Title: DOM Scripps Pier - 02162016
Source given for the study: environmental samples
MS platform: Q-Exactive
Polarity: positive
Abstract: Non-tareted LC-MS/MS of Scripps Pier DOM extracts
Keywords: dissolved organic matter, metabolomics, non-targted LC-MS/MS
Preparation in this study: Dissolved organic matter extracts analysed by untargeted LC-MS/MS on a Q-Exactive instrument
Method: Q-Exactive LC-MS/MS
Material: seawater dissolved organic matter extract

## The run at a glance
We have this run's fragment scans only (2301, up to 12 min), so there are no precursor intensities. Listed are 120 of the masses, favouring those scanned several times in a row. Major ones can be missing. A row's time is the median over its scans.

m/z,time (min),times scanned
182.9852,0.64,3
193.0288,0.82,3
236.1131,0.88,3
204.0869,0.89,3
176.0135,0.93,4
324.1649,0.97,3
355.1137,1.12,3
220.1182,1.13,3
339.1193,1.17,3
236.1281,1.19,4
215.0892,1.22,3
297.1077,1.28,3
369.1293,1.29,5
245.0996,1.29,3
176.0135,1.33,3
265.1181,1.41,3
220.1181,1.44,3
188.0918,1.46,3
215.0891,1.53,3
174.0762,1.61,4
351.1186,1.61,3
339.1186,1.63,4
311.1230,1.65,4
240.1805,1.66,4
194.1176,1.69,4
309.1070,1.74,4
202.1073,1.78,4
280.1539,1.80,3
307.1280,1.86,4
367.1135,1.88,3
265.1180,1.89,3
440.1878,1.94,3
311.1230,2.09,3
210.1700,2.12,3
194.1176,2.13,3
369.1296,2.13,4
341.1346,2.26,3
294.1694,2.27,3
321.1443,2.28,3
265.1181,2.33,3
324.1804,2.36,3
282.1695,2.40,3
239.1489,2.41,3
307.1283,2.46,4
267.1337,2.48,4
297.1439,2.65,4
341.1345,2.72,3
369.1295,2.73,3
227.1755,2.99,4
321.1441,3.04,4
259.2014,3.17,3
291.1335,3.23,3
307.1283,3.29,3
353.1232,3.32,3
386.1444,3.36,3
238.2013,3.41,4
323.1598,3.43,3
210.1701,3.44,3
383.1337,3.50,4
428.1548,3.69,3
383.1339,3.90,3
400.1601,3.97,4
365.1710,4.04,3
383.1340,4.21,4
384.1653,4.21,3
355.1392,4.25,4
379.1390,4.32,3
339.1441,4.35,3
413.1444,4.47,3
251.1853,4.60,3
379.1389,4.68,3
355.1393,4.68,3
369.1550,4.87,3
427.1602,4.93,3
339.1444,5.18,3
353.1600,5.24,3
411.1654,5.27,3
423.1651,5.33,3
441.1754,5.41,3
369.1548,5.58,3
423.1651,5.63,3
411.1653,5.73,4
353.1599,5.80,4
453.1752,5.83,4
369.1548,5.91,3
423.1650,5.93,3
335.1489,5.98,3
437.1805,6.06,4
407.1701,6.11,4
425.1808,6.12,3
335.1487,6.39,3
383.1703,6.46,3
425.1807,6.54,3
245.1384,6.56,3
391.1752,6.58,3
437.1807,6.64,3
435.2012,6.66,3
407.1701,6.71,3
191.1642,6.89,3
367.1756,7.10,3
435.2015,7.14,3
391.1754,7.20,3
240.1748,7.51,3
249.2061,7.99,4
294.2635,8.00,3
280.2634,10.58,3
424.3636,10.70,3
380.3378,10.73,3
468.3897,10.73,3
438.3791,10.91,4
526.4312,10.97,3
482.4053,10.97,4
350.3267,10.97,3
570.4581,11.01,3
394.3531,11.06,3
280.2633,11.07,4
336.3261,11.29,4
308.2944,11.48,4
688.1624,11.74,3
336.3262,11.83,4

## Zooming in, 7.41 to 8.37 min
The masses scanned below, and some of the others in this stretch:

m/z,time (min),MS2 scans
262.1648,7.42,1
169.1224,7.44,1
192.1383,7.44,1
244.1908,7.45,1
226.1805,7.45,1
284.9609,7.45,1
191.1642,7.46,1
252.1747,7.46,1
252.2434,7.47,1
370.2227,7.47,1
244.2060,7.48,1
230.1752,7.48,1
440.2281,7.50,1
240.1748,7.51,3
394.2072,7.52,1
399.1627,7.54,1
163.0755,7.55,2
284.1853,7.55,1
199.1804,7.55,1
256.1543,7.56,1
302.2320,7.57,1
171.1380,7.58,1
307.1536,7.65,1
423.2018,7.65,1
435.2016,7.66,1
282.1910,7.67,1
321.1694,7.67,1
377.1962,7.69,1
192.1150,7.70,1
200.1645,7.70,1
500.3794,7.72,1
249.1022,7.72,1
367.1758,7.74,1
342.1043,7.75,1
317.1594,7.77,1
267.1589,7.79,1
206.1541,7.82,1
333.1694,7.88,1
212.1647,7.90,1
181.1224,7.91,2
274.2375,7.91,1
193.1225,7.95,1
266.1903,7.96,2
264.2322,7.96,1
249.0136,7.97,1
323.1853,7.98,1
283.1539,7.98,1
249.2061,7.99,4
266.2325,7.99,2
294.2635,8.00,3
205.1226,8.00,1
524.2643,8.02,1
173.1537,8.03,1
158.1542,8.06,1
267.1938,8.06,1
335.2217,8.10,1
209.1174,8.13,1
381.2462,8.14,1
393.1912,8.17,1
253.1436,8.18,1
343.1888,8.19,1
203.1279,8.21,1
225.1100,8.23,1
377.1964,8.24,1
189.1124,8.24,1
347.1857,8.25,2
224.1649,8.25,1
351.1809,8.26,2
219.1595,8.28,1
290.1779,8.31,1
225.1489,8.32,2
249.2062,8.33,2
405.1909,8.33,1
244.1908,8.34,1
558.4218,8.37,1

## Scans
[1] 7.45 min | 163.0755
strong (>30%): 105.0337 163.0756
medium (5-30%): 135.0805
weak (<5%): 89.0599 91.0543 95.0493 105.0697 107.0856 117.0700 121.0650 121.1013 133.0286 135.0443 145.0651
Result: The ion is C10H11O2+. Confidence 1.00.
Peak assignments: 95.0493 C6H7O+ (loss of C4H4O); 105.0337 C7H5O+ (loss of C3H6O); 135.0805 C9H11O+ (loss of CO); 163.0756 C10H11O2+ precursor

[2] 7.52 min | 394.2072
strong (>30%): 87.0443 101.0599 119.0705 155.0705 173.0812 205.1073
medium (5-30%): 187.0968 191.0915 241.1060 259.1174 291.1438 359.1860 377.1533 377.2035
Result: C17H32NO9+; most likely C17H28O9 as [M+NH4]+. No structure assigned. Confidence 1.00. Class: Carboxylic acids and derivatives.
Peak assignments: 87.0443 C4H7O2+; 101.0599 C5H9O2+; 119.0705 C5H11O3+; 155.0705 C8H11O3+; 173.0812 C8H13O4+; 187.0968 C9H15O4+; 191.0915 C8H15O5+; 205.1073 C9H17O5+; 259.1174 C12H19O6+; 291.1438 C13H23O7+

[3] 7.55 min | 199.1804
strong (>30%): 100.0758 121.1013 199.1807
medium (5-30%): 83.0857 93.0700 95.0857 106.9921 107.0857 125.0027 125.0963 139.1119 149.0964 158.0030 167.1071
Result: C11H23N2O+; most likely C11H22N2O as [M+H]+. No structure assigned. Confidence 0.89.
Peak assignments: 83.0857 C6H11+; 93.0700 C7H9+; 95.0857 C7H11+; 100.0758 C5H10NO+ (loss of C6H13N); 107.0857 C8H11+; 121.1013 C9H13+; 125.0963 C8H13O+ (loss of C3H10N2); 139.1119 C9H15O+ (loss of C2H8N2); 199.1807 C11H23N2O+ precursor

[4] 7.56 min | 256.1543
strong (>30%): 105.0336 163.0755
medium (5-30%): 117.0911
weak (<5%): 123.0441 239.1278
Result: The ion is C13H22NO4+. Confidence 1.00. Class: Benzene and substituted derivatives.
Peak assignments: 105.0336 C7H5O+; 117.0911 C6H13O2+; 163.0755 C10H11O2+; 239.1278 C13H19O4+ (loss of NH3)

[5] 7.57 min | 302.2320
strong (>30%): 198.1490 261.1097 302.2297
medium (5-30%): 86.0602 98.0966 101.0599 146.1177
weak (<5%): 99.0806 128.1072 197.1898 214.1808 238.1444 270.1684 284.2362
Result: By mass alone: 146.1177 C7H16NO2+, 101.0599 C5H9O2+, 98.0966 C6H12N+, 86.0602 C4H8NO+.

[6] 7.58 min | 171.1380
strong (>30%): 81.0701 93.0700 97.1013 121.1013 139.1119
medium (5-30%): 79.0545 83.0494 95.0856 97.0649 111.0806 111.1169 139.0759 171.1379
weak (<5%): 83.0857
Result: Tentatively the lipid FA 9:1 methyl ester (C10H18O2, [M+H]+). Confidence 0.56.
Peak assignments: 79.0545 C6H7+; 81.0701 C6H9+ (loss of C4H10O2); 83.0494 C5H7O+ (loss of C5H12O); 83.0857 C6H11+ (loss of C4H8O2); 93.0700 C7H9+; 95.0856 C7H11+ (loss of C3H8O2); 97.0649 C6H9O+ (loss of C4H10O); 97.1013 C7H13+ (loss of C3H6O2); 111.0806 C7H11O+ (loss of C3H8O); 111.1169 C8H15+ (loss of C2H4O2); 121.1013 C9H13+; 139.1119 C9H15O+ (loss of CH4O); 171.1379 C10H19O2+ precursor

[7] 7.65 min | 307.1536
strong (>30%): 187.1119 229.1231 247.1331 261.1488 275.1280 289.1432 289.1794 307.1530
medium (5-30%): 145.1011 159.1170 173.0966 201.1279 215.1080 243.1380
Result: The ion is C17H23O5+. Confidence 1.00.
Peak assignments: 145.1011 C11H13+; 159.1170 C12H15+; 173.0966 C12H13O+; 187.1119 C13H15O+; 201.1279 C14H17O+; 229.1231 C15H17O2+ (loss of C2H6O3); 243.1380 C16H19O2+ (loss of CH2O2 + H2O); 247.1331 C15H19O3+ (loss of C2H4O2); 261.1488 C16H21O3+ (loss of CH2O2); 275.1280 C16H19O4+ (loss of CH4O); 289.1432 C17H21O4+ (loss of H2O); 307.1530 C17H23O5+ precursor

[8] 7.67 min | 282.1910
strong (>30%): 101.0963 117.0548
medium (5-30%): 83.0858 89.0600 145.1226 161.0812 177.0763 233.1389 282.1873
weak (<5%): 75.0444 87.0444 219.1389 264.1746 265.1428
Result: C12H28NO6+; most likely C12H24O6 as [M+NH4]+. No structure assigned. Confidence 0.99. Class: Carboxylic acids and derivatives.
Peak assignments: 83.0858 C6H11+; 89.0600 C4H9O2+; 101.0963 C6H13O+; 117.0548 C5H9O3+; 145.1226 C8H17O2+; 233.1389 C11H21O5+

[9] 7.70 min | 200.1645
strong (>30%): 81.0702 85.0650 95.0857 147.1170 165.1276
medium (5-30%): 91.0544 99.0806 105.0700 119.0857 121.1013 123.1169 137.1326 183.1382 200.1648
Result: The ion is C11H22NO2+. Confidence 0.96.
Peak assignments: 81.0702 C6H9+; 85.0650 C5H9O+; 91.0544 C7H7+; 95.0857 C7H11+; 99.0806 C6H11O+; 105.0700 C8H9+; 119.0857 C9H11+; 121.1013 C9H13+; 123.1169 C9H15+ (loss of C2H7NO2); 137.1326 C10H17+ (loss of CH5NO2); 147.1170 C11H15+ (loss of 2 H2O + NH3); 165.1276 C11H17O+ (loss of H2O + NH3); 183.1382 C11H19O2+ (loss of NH3); 200.1648 C11H22NO2+ precursor

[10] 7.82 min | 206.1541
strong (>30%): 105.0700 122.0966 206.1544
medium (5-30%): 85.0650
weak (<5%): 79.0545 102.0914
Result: C13H20NO+; most likely C13H19NO as [M+H]+. No structure assigned. Confidence 1.00. Class: Fatty Acyls.
Chance of each structure for C13H19NO [M+H]+: N-(2-phenylethyl)pentanamide, CCCCC(=O)NCCc1ccccc1 19%; 3-methyl-n-(2-phenylethyl)butanamide, CC(C)CC(=O)NCCc1ccccc1 19%; 2-Methylbutyric acid 2-phenylethylamide, CCC(C)C(=O)NCCc1ccccc1 3%; none of these 59%
Peak assignments: 85.0650 C5H9O+; 105.0700 C8H9+; 122.0966 C8H12N+ (loss of C5H8O); 206.1544 C13H20NO+ precursor

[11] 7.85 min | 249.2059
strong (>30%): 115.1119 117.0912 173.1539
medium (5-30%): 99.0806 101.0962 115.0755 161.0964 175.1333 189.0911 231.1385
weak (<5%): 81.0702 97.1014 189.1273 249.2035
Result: C13H29O4+; most likely C13H28O4 as [M+H]+. No structure assigned. Confidence 0.91. Class: Organooxygen compounds.
Peak assignments: 99.0806 C6H11O+; 101.0962 C6H13O+; 115.0755 C6H11O2+; 115.1119 C7H15O+; 117.0912 C6H13O2+; 173.1539 C10H21O2+ (loss of C3H8O2); 175.1333 C9H19O3+ (loss of C4H10O); 249.2035 C13H29O4+ precursor

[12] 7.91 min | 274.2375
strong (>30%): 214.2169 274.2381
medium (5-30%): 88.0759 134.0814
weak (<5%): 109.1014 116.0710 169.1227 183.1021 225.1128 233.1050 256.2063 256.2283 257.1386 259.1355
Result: The ion is C15H32NO3+. Confidence 0.95.
Peak assignments: 88.0759 C4H10NO+; 109.1014 C8H13+; 116.0710 C5H10NO2+; 134.0814 C5H12NO3+; 214.2169 C13H28NO+ (loss of C2H4O2); 256.2283 C15H30NO2+ (loss of H2O); 274.2381 C15H32NO3+ precursor

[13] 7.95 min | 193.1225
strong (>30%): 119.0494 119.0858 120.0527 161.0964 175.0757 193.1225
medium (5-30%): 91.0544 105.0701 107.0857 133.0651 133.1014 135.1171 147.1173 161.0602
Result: The ion is C12H17O2+. Confidence 1.00.
Chance of each structure for C12H16O2 [M+H]+: 1-[4-(2-methoxypropan-2-yl)phenyl]ethanone, COC(C)(C)c1ccc(C(C)=O)cc1 32%; none of these 68%
Peak assignments: 91.0544 C7H7+; 105.0701 C8H9+ (loss of C4H8O2); 107.0857 C8H11+ (loss of C4H6O2); 119.0494 C8H7O+ (loss of C4H10O); 119.0858 C9H11+ (loss of C3H6O2); 133.0651 C9H9O+ (loss of C3H8O); 133.1014 C10H13+ (loss of C2H4O2); 135.1171 C10H15+ (loss of C2H2O2); 147.1173 C11H15+ (loss of CH2O2); 161.0964 C11H13O+ (loss of CH4O); 193.1225 C12H17O2+ precursor

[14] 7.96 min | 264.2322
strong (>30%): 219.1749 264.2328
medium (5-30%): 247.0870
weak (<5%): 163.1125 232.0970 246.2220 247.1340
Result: The ion is C17H30NO+. Confidence 0.99. Class: Benzene and substituted derivatives.
Peak assignments: 219.1749 C15H23O+ (loss of C2H7N); 264.2328 C17H30NO+ precursor

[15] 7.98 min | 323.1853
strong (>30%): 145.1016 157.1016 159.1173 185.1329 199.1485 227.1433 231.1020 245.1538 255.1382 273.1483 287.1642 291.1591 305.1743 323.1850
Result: The ion is C18H27O5+. Confidence 1.00.
Peak assignments: 145.1016 C11H13+; 157.1016 C12H13+; 159.1173 C12H15+; 185.1329 C14H17+; 199.1485 C15H19+; 227.1433 C16H19O+; 245.1538 C16H21O2+ (loss of C2H6O3); 255.1382 C17H19O2+; 273.1483 C17H21O3+; 287.1642 C18H23O3+ (loss of 2 H2O); 291.1591 C17H23O4+ (loss of CH4O); 305.1743 C18H25O4+ (loss of H2O); 323.1850 C18H27O5+ precursor

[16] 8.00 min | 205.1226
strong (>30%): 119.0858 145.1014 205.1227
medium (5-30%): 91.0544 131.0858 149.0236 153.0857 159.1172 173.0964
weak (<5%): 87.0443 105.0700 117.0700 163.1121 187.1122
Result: The ion is C13H17O2+. Confidence 1.00.
Peak assignments: 87.0443 C4H7O2+; 91.0544 C7H7+; 119.0858 C9H11+ (loss of C4H6O2); 131.0858 C10H11+ (loss of C3H6O2); 145.1014 C11H13+ (loss of C2H4O2); 159.1172 C12H15+ (loss of CH2O2); 173.0964 C12H13O+ (loss of CH4O); 205.1227 C13H17O2+ precursor

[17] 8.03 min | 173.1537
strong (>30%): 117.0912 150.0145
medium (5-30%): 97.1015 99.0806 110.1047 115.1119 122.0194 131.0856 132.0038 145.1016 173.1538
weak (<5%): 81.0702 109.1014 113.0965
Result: C10H21O2+; most likely C10H20O2 as [M+H]+. No structure assigned. Confidence 0.95.
Peak assignments: 81.0702 C6H9+; 97.1015 C7H13+ (loss of C3H8O2); 99.0806 C6H11O+ (loss of C4H10O); 113.0965 C7H13O+ (loss of C3H8O); 115.1119 C7H15O+ (loss of C3H6O); 117.0912 C6H13O2+ (loss of C4H8); 173.1538 C10H21O2+ precursor

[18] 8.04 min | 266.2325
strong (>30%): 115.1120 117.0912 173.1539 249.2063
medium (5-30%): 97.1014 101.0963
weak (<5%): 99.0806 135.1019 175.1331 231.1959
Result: Appears at about the same time as scan 11, and the two masses fit one molecule, C13H28O4, as [M+H]+ there and [M+NH4]+ here. [M+NH4]+ of C13H28O4, probably Tri(propylene glycol) butyl ether, CCCCOCC(C)OCC(C)OCC(C)O. Confidence 0.71. Class: Organooxygen compounds.
Chance of each structure for C13H28O4 [M+NH4]+: Tri(propylene glycol) butyl ether, CCCCOCC(C)OCC(C)OCC(C)O 71%; 3-[3-(3-butoxypropoxy)propoxy]propan-1-ol, CCCCOCCCOCCCOCCCO 8%; none of these 21%
Peak assignments: 97.1014 C7H13+; 101.0963 C6H13O+; 115.1120 C7H15O+ from *C(C)COCCCC; 117.0912 C6H13O2+ from *CC(C)OCC(C)O; 173.1539 C10H21O2+ from *C(C)COC(C)COCCCC; 249.2063 C13H29O4+ (loss of NH3)

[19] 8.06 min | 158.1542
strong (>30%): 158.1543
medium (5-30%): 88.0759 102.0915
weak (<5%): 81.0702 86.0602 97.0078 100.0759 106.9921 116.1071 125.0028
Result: C9H20NO+; most likely C9H19NO as [M+H]+. No structure assigned. Confidence 1.00.
Peak assignments: 88.0759 C4H10NO+ (loss of C5H10); 100.0759 C5H10NO+ (loss of C4H10); 102.0915 C5H12NO+ (loss of C4H8); 116.1071 C6H14NO+ (loss of C3H6); 158.1543 C9H20NO+ precursor

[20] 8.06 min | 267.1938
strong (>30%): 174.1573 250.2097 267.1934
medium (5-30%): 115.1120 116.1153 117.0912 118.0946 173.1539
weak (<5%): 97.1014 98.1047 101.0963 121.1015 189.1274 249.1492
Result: By mass alone: 173.1539 C10H21O2+, 117.0912 C6H13O2+, 115.1120 C7H15O+, 101.0963 C6H13O+.

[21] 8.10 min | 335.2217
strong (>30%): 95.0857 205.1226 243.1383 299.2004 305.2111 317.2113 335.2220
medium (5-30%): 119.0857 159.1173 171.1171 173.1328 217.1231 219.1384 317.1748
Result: The ion is C20H31O4+. Confidence 1.00.
Peak assignments: 95.0857 C7H11+; 119.0857 C9H11+; 159.1173 C12H15+; 171.1171 C13H15+; 173.1328 C13H17+; 205.1226 C13H17O2+; 217.1231 C14H17O2+; 219.1384 C14H19O2+; 299.2004 C20H27O2+ (loss of 2 H2O); 305.2111 C19H29O3+ (loss of CH2O); 317.2113 C20H29O3+ (loss of H2O); 335.2220 C20H31O4+ precursor

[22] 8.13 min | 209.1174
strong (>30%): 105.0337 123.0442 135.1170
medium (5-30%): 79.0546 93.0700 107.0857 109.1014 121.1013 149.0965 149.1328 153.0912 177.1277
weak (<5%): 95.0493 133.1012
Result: The ion is C12H17O3+. Confidence 1.00. Class: Benzene and substituted derivatives.
Peak assignments: 79.0546 C6H7+; 93.0700 C7H9+; 95.0493 C6H7O+; 105.0337 C7H5O+; 107.0857 C8H11+; 109.1014 C8H13+; 121.1013 C9H13+ (loss of C3H4O3); 123.0442 C7H7O2+ (loss of C5H10O); 133.1012 C10H13+ (loss of C2H4O3); 135.1170 C10H15+ (loss of C2H2O3); 149.0965 C10H13O+ (loss of C2H4O2); 153.0912 C9H13O2+ (loss of C3H4O)

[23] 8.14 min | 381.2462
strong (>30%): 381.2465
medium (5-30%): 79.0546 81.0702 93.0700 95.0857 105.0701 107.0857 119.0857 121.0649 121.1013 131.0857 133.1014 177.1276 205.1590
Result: Formula candidates: C22H37O3S+ 0.54. Under C22H37O3S+: fragments: 205.1590 C14H21O+, 177.1276 C12H17O+, 133.1014 C10H13+, 131.0857 C10H11+, 121.1013 C9H13+, 121.0649 C8H9O+, 119.0857 C9H11+, 107.0857 C8H11+, 105.0701 C8H9+, 95.0857 C7H11+, 93.0700 C7H9+, 81.0702 C6H9+, 79.0546 C6H7+.

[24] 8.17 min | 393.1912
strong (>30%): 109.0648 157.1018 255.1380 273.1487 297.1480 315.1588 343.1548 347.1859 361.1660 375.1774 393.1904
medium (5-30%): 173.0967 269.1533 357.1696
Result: C21H29O7+; most likely C21H28O7 as [M+H]+. No structure assigned. Confidence 0.75.
Peak assignments: 109.0648 C7H9O+; 157.1018 C12H13+; 173.0967 C12H13O+; 255.1380 C17H19O2+; 269.1533 C18H21O2+; 273.1487 C17H21O3+; 297.1480 C19H21O3+; 315.1588 C19H23O4+ (loss of C2H6O3); 343.1548 C20H23O5+; 347.1859 C20H27O5+ (loss of CH2O2); 357.1696 C21H25O5+ (loss of 2 H2O); 361.1660 C20H25O6+ (loss of CH4O); 393.1904 C21H29O7+ precursor

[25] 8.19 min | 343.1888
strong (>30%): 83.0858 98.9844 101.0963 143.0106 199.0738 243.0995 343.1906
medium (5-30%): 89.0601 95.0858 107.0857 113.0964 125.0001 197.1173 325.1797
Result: Tentatively bis(2-butoxyethyl) 2-hydroxyethyl phosphate, CCCCOCCOP(=O)(OCCO)OCCOCCCC (C14H31O7P, [M+H]+). Confidence 0.59. Class: Organic phosphoric acids and derivatives.
Chance of each structure for C14H31O7P [M+H]+: bis(2-butoxyethyl) 2-hydroxyethyl phosphate, CCCCOCCOP(=O)(OCCO)OCCOCCCC 59%; CCCCOCCOCCOP(=O)(O)OCCOCCCC (in silico) 5%; none of these 36%
Peak assignments: 83.0858 C6H11+; 89.0601 C4H9O2+; 95.0858 C7H11+; 98.9844 H4O4P+; 101.0963 C6H13O+; 107.0857 C8H11+; 113.0964 C7H13O+; 125.0001 C2H6O4P+; 143.0106 C2H8O5P+; 197.1173 C11H17O3+; 199.0738 C6H16O5P+; 243.0995 C8H20O6P+; 343.1906 C14H32O7P+ precursor

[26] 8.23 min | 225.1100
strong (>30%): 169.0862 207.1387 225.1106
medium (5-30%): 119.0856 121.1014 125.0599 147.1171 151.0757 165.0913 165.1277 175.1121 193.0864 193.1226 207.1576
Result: Best ion formula, uncertain: C10H18NaO4+.

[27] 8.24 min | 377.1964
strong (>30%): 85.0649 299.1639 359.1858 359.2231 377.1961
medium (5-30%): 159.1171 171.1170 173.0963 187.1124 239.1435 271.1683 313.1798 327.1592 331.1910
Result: C21H29O6+; most likely C21H28O6 as [M+H]+. No structure assigned. Confidence 0.83.
Chance of each structure for C21H28O6 [M+H]+: 12alpha-Hydroxy-13,18-dehydroparain, C=C1C(O)C(O)C2C3(C)C(=O)C(OC)=CC(C)C3CC3OC(=O)CC1C32C 13%; picrasin B, COC1=C(C)C2CC(=O)OC3CC4C(C)CC(O)C(=O)C4(C)C(C1=O)C32C 11%; none of these 76%
Peak assignments: 85.0649 C5H9O+; 159.1171 C12H15+; 171.1170 C13H15+; 173.0963 C12H13O+; 187.1124 C13H15O+; 239.1435 C17H19O+; 299.1639 C19H23O3+ (loss of C2H6O3); 313.1798 C20H25O3+ (loss of CH2O2 + H2O); 327.1592 C20H23O4+; 331.1910 C20H27O4+ (loss of CH2O2); 359.1858 C21H27O5+ (loss of H2O); 377.1961 C21H29O6+ precursor

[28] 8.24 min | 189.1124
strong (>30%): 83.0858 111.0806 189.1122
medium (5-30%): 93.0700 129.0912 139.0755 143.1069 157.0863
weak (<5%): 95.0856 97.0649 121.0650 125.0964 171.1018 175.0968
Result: The ion is C9H17O4+. Confidence 1.00.
Peak assignments: 83.0858 C6H11+; 93.0700 C7H9+; 111.0806 C7H11O+ (loss of C2H6O3); 121.0650 C8H9O+; 129.0912 C7H13O2+ (loss of C2H4O2); 139.0755 C8H11O2+; 143.1069 C8H15O2+ (loss of CH2O2); 157.0863 C8H13O3+ (loss of CH4O); 189.1122 C9H17O4+ precursor

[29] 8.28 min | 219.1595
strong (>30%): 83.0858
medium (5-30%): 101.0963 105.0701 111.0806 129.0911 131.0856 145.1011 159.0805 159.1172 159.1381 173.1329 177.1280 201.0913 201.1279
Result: C11H23O4+; most likely C11H22O4 as [M+H]+. No structure assigned. Confidence 0.76.
Peak assignments: 83.0858 C6H11+; 101.0963 C6H13O+; 105.0701 C8H9+; 111.0806 C7H11O+; 129.0911 C7H13O2+ (loss of C4H10O2); 131.0856 C10H11+; 159.1381 C9H19O2+ (loss of C2H4O2)

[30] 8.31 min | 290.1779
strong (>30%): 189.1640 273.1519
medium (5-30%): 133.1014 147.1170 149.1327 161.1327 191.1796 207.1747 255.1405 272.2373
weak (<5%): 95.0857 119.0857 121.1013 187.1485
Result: C14H28NO3S+; most likely C14H24O3S as [M+NH4]+. No structure assigned. Confidence 0.97.
Peak assignments: 133.1014 C10H13+; 147.1170 C11H15+; 149.1327 C11H17+; 161.1327 C12H17+; 187.1485 C14H19+; 189.1640 C14H21+; 191.1796 C14H23+; 207.1747 C14H23O+; 273.1519 C14H25O3S+ (loss of NH3)

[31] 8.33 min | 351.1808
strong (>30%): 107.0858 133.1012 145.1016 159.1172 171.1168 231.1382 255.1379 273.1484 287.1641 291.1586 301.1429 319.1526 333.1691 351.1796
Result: C19H27O6+; most likely C19H26O6 as [M+H]+. No structure assigned. Confidence 0.90.
Peak assignments: 107.0858 C8H11+; 133.1012 C10H13+; 145.1016 C11H13+; 159.1172 C12H15+; 171.1168 C13H15+; 231.1382 C15H19O2+; 255.1379 C17H19O2+; 273.1484 C17H21O3+ (loss of C2H6O3); 287.1641 C18H23O3+ (loss of CH2O2 + H2O); 291.1586 C17H23O4+ (loss of C2H4O2); 301.1429 C18H21O4+; 333.1691 C19H25O5+ (loss of H2O); 351.1796 C19H27O6+ precursor

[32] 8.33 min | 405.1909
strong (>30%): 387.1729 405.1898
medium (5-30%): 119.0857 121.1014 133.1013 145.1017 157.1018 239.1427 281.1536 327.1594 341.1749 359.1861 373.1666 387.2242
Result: C22H29O7+; most likely C22H28O7 as [M+H]+. No structure assigned. Confidence 0.83.
Peak assignments: 119.0857 C9H11+; 121.1014 C9H13+; 133.1013 C10H13+; 145.1017 C11H13+; 157.1018 C12H13+; 239.1427 C17H19O+; 281.1536 C19H21O2+; 327.1594 C20H23O4+ (loss of C2H6O3); 341.1749 C21H25O4+ (loss of CH2O2 + H2O); 359.1861 C21H27O5+ (loss of CH2O2); 405.1898 C22H29O7+ precursor

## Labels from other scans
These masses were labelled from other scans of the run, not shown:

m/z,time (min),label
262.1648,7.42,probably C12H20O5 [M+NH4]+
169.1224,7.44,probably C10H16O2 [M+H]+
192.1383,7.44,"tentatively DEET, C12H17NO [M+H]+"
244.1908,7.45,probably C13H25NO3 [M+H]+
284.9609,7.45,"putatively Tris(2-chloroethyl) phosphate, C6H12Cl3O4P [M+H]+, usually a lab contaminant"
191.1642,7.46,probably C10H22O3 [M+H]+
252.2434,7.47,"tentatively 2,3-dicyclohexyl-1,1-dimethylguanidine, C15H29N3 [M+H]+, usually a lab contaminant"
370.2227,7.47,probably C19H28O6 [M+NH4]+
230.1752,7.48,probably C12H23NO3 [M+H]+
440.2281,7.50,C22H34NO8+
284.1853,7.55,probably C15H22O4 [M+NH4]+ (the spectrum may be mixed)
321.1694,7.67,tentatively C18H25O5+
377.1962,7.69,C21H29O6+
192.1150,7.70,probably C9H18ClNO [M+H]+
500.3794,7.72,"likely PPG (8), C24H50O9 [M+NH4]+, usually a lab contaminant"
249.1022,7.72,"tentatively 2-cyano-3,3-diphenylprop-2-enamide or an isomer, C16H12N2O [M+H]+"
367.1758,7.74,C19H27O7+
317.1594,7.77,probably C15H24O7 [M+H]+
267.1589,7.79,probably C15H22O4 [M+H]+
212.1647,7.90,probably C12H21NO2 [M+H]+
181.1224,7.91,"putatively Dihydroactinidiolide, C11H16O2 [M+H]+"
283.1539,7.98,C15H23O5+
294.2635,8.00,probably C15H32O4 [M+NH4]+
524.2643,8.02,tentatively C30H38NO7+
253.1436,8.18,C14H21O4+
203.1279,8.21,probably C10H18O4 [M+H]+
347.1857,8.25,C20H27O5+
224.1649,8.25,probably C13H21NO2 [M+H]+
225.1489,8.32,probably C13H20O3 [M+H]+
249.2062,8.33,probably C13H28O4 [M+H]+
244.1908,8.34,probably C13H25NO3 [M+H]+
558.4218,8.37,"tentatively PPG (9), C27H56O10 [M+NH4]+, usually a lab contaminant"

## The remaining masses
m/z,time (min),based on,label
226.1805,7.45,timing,probably [M+H-H2O]+ of the molecule that gives 244.1908 (C13H25NO3)
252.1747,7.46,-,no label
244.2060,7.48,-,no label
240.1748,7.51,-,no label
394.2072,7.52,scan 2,probably C17H28O9 [M+NH4]+
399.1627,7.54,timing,probably [M+Na]+ of the molecule that gives 394.2072 (C17H28O9)
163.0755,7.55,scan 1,C10H11O2+
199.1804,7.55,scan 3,probably C11H22N2O [M+H]+
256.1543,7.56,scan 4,C13H22NO4+
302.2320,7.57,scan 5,no label
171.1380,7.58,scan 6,"tentatively FA 9:1 methyl ester, C10H18O2 [M+H]+"
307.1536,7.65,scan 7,C17H23O5+
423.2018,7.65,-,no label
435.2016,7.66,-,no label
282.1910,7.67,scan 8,probably C12H24O6 [M+NH4]+
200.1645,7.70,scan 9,C11H22NO2+
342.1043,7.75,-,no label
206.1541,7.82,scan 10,probably C13H19NO [M+H]+
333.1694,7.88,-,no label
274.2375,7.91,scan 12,C15H32NO3+
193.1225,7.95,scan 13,C12H17O2+
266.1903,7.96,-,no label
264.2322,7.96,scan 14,C17H30NO+
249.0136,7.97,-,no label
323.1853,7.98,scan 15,C18H27O5+
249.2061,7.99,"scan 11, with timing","probably [M+H]+ of the molecule that gives 266.2325 (likely Tri(propylene glycol) butyl ether), usually a lab contaminant"
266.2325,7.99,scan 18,"likely Tri(propylene glycol) butyl ether, C13H28O4 [M+NH4]+, usually a lab contaminant"
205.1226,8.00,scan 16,C13H17O2+
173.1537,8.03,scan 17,probably C10H20O2 [M+H]+
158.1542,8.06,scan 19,probably C9H19NO [M+H]+
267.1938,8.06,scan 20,no label
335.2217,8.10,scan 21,C20H31O4+
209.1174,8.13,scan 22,C12H17O3+
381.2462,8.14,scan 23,no label
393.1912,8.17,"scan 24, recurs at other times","probably C21H28O7 [M+H]+ (perhaps background, or a peak's tail)"
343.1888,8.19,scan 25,"tentatively bis(2-butoxyethyl) 2-hydroxyethyl phosphate, C14H31O7P [M+H]+, usually a lab contaminant"
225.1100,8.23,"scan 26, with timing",probably [M+Na]+ of the molecule that gives 203.1279 (C10H18O4)
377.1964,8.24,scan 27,probably C21H28O6 [M+H]+
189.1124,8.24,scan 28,C9H17O4+
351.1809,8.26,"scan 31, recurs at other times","probably C19H26O6 [M+H]+ (perhaps background, or a peak's tail)"
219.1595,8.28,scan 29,probably C11H22O4 [M+H]+
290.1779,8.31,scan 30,probably C14H24O3S [M+NH4]+
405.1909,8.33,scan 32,probably C22H28O7 [M+H]+

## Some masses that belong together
- At 7.45 min, 2 masses probably come from one molecule, C13H25NO3: 244.1908 [M+H]+ and 226.1805 [M+H-H2O]+.
- At 7.52 min, 2 masses probably come from one molecule, C17H28O9: 394.2072 [M+NH4]+ and 399.1627 [M+Na]+.
- At 7.99 min, 2 masses probably come from one molecule, likely Tri(propylene glycol) butyl ether (C13H28O4), usually a lab contaminant: 266.2325 [M+NH4]+ and 249.2061 [M+H]+.
- At 8.21 min, 2 masses probably come from one molecule, C10H18O4: 203.1279 [M+H]+ and 225.1100 [M+Na]+.